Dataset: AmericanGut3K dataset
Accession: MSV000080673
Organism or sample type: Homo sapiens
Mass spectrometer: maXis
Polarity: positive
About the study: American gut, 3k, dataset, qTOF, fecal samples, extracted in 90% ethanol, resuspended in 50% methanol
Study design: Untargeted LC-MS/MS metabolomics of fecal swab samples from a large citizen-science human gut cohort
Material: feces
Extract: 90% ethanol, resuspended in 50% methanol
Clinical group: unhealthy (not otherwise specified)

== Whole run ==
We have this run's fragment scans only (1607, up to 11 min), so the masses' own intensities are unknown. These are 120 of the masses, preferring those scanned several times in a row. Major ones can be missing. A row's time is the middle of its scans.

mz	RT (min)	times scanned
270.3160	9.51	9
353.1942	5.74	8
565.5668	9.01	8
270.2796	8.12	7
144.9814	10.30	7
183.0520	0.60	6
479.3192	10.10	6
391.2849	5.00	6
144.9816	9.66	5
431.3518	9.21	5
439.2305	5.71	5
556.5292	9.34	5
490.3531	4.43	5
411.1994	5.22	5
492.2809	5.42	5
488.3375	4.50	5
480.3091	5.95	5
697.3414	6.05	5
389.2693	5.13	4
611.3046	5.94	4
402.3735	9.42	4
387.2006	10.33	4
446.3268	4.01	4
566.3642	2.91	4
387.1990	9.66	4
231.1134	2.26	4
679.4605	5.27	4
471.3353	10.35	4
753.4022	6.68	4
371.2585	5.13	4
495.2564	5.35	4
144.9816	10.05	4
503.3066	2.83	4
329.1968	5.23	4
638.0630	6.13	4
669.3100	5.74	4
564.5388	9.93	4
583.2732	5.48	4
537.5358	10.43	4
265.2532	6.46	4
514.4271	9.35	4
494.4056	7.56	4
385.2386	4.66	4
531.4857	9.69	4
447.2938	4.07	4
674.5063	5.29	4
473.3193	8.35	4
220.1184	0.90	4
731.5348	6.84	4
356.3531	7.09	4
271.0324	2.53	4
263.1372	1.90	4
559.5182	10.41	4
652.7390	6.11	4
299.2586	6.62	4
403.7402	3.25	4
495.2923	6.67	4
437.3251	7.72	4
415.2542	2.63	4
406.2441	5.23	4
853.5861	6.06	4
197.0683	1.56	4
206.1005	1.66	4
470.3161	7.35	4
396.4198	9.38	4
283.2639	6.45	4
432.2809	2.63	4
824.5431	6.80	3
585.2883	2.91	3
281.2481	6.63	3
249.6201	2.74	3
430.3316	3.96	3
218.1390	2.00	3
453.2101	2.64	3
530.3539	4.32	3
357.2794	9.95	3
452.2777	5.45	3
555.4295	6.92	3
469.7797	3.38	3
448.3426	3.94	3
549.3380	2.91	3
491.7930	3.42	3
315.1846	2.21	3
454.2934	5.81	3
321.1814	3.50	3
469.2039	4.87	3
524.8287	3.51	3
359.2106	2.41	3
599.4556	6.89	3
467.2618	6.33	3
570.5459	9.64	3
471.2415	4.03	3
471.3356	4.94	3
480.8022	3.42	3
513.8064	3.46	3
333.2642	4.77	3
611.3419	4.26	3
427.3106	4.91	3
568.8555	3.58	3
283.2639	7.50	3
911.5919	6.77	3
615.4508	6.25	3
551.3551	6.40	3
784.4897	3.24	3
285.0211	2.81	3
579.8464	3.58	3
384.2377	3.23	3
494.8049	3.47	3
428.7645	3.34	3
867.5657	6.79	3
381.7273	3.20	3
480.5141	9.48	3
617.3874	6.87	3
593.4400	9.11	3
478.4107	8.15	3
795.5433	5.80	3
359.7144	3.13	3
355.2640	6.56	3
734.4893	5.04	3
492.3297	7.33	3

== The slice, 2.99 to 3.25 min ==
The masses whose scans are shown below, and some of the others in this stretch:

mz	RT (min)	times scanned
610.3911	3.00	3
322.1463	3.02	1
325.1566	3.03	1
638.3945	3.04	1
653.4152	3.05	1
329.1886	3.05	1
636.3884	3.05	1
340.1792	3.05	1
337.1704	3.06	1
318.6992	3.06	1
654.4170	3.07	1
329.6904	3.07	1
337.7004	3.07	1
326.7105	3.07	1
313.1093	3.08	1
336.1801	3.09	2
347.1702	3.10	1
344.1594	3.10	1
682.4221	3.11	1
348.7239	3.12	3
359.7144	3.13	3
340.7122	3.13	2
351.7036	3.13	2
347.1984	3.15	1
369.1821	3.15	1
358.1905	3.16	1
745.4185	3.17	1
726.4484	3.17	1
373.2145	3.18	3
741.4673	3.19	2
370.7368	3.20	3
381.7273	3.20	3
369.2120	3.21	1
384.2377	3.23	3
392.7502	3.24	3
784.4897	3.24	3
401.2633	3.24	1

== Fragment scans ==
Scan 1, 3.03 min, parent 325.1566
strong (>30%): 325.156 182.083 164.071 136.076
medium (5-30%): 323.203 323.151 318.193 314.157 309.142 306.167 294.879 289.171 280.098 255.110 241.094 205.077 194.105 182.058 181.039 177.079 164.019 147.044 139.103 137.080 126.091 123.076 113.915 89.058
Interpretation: Likely formula C19H20N2O3 ([M+H]+, ion C19H21N2O3+). A better scan would help confirm this. (p = 0.73)

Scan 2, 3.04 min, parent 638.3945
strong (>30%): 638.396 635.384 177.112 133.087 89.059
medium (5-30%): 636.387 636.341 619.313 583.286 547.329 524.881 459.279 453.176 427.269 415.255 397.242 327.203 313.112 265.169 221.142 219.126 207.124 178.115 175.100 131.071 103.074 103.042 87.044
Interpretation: Peaks explained: 547.329 C24H51O13+, 415.255 C18H39O10+, 177.112 C8H17O4+, 103.074 C5H11O2+, 89.059 C4H9O2+, 87.044 C4H7O2+. Likely formula C27H56O15 ([M+NH4]+, ion C27H60NO15+). (p = 0.85). Class: Organooxygen compounds.
Chance of each structure for C27H56O15 [M+NH4]+:
OCCOCCOCCOCCOCCOCCOCCOCCOCCOCCOCCOCCOCCOCO (in silico), p=0.06
OCCOCCOCCOCCOCCOCCOCCOCCOCCOCCOCCOCCOCC(O)CO (in silico), p=0.05
not listed, p=0.89

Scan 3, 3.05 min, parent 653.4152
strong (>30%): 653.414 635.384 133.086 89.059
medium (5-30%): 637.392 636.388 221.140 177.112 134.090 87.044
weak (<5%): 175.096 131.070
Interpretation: Fragments with one fitting formula: 131.070 C6H11O3+, 89.059 C4H9O2+, 87.044 C4H7O2+.

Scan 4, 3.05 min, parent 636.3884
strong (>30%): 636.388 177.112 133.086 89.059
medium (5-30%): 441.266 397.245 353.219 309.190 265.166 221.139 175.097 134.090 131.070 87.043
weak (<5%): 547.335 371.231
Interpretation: Fragments with one fitting formula: 89.059 C4H9O2+, 87.043 C4H7O2+.

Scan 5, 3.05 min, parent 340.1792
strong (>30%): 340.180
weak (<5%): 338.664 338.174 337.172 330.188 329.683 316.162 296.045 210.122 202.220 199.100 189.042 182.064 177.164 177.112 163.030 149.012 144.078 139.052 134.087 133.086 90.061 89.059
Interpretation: Fragments with one fitting formula: 133.086 C6H13O3+, 89.059 C4H9O2+.

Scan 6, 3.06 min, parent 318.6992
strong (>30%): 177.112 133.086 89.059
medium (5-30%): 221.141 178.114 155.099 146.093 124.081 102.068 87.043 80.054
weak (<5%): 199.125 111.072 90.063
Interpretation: Fragments with one fitting formula: 89.059 C4H9O2+, 87.043 C4H7O2+.

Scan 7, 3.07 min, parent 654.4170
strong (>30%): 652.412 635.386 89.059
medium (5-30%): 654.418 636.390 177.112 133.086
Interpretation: Tentatively HO-PEG14-OH, OCCOCCOCCOCCOCCOCCOCCOCCOCCOCCOCCOCCOCCOCCO (C28H58O15, [M+NH4]+). The selected precursor is its M+2 isotope peak. (p = 0.67)

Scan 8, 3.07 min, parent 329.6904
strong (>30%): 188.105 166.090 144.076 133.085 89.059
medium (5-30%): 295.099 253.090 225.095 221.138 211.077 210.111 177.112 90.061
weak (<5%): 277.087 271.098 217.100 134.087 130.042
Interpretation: Fragments with one fitting formula: 89.059 C4H9O2+.

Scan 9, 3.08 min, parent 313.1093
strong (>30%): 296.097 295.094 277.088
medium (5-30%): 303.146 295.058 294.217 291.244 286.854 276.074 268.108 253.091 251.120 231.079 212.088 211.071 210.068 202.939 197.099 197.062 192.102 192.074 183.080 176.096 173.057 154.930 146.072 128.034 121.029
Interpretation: Mass differences fit 2 H2O to 277.088.

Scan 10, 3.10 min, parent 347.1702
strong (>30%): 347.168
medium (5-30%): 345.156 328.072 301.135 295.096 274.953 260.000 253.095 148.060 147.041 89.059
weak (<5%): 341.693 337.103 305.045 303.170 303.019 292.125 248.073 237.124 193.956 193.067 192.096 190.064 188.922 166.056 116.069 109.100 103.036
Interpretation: Ion formula probably C16H27O8+. A better scan would help confirm this.

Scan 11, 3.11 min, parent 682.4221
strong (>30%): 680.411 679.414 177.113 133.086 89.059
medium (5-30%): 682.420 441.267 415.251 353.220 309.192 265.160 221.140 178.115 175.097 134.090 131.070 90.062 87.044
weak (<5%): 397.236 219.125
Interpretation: Assigned ions: 133.086 C6H13O3+, 89.059 C4H9O2+. Likely formula C29H60O16 ([M+NH4]+, ion C29H64NO16+). (p = 0.84) Class: Organooxygen compounds.

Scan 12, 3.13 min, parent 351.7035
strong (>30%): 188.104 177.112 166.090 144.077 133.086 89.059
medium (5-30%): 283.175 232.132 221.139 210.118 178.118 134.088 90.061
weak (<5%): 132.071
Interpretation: Fragments with one fitting formula: 133.086 C6H13O3+, 89.059 C4H9O2+.

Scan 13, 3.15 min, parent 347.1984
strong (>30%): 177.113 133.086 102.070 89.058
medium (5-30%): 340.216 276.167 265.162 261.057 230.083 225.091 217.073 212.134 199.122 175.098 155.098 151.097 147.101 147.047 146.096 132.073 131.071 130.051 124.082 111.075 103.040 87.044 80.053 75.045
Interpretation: Fragments with one fitting formula: 146.096 C10H12N+, 131.071 C6H11O3+, 103.040 C4H7O3+, 87.044 C4H7O2+, 75.045 C3H7O2+.

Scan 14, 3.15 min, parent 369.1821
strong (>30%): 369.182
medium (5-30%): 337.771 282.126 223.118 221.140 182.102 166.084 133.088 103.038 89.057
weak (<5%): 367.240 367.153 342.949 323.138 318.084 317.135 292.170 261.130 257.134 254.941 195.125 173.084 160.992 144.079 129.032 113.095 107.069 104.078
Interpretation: Ion formula probably C21H25N2O4+. A better scan would help confirm this.

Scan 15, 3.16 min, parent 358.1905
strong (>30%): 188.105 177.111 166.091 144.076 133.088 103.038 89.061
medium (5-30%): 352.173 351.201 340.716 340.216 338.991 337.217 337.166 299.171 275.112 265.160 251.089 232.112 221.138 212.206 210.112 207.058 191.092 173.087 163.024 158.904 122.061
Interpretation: Fragments with one fitting formula: 144.076 C5H10N3O2+, 103.038 C4H7O3+.

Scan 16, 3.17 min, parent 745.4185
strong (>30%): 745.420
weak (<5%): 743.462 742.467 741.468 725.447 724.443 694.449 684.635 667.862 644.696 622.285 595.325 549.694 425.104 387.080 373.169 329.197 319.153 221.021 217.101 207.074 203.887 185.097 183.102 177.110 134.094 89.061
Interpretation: Ion formula probably C32H66NaO17+. A better scan would help confirm this.

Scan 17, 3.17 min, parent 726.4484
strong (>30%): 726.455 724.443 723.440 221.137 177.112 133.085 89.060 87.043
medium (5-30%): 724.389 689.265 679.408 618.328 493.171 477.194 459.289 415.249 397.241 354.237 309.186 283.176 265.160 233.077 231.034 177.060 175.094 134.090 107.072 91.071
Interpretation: Assigned ions: 221.137 C10H21O5+, 133.085 C6H13O3+, 89.060 C4H9O2+, 87.043 C4H7O2+. Likely formula C31H64O17 ([M+NH4]+, ion C31H68NO17+). (p = 0.70)

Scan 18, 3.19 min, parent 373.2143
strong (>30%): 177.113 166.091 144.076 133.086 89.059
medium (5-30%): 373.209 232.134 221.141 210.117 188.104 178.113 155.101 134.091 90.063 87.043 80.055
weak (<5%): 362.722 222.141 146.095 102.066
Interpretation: Likely magnesium adduct ion: MgC11H33N4O8+. (p = 0.58)

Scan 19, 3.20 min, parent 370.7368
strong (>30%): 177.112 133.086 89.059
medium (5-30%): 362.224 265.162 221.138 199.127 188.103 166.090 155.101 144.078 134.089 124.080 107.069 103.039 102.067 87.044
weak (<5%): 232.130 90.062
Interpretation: Fragments with one fitting formula: 133.086 C6H13O3+, 107.069 C4H11O3+, 103.039 C4H7O3+, 89.059 C4H9O2+, 87.044 C4H7O2+.

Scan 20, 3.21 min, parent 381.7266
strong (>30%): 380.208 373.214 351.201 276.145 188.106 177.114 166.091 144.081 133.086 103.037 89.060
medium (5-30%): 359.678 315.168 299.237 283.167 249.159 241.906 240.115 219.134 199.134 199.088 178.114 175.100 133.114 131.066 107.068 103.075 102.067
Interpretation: Fragments with one fitting formula: 144.081 C10H10N+, 89.060 C4H9O2+.

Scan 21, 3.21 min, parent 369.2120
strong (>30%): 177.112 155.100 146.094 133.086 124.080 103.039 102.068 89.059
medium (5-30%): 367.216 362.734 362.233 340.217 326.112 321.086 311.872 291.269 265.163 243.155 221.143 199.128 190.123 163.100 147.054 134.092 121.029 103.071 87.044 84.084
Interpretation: Likely magnesium adduct ion: MgC15H36NO5Cl+. (p = 0.52)

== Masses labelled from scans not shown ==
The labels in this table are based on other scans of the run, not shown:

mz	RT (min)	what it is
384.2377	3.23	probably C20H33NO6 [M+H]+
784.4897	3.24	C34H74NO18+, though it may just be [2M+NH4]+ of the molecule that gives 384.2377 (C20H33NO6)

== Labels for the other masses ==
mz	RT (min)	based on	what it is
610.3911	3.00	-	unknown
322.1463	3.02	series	likely an ethoxylated polymer, in a series with steps of C2H4O
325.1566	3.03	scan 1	probably C19H20N2O3 [M+H]+
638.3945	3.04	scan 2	probably C27H56O15 [M+NH4]+
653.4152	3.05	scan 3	unknown
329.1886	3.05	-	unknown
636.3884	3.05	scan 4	unknown
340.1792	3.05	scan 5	unknown
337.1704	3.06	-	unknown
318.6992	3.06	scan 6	unknown
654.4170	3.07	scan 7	perhaps an isotope peak of C28H62NO15+
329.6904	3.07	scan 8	unknown
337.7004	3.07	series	likely an ethoxylated polymer, in a series with steps of C2H4O
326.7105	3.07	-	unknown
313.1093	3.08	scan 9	unknown
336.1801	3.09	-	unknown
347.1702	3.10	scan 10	tentatively C16H27O8+
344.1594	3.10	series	likely an ethoxylated polymer, in a series with steps of C2H4O
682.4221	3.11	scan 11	probably C29H60O16 [M+NH4]+
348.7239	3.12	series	likely an ethoxylated polymer, in a series with steps of C2H4O
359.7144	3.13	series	likely an ethoxylated polymer, in a series with steps of C2H4O
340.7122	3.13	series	likely an ethoxylated polymer, in a series with steps of C2H4O
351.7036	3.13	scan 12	unknown
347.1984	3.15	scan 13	unknown
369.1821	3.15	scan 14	tentatively C21H25N2O4+
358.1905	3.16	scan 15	unknown
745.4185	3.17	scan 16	tentatively C32H66NaO17+
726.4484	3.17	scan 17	probably C31H64O17 [M+NH4]+
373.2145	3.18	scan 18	probably a magnesium adduct ion
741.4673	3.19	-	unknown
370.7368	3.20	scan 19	unknown
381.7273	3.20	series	likely an ethoxylated polymer, in a series with steps of C2H4O
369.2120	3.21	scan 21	probably a magnesium adduct ion
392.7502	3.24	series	likely an ethoxylated polymer, in a series with steps of C2H4O
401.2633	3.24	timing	probably [M+NH4]+ of the molecule that gives 384.2377 (C20H33NO6)

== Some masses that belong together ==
- At 3.23 min, 2 masses probably come from one molecule, C20H33NO6: 384.2377 [M+H]+ and 401.2633 [M+NH4]+.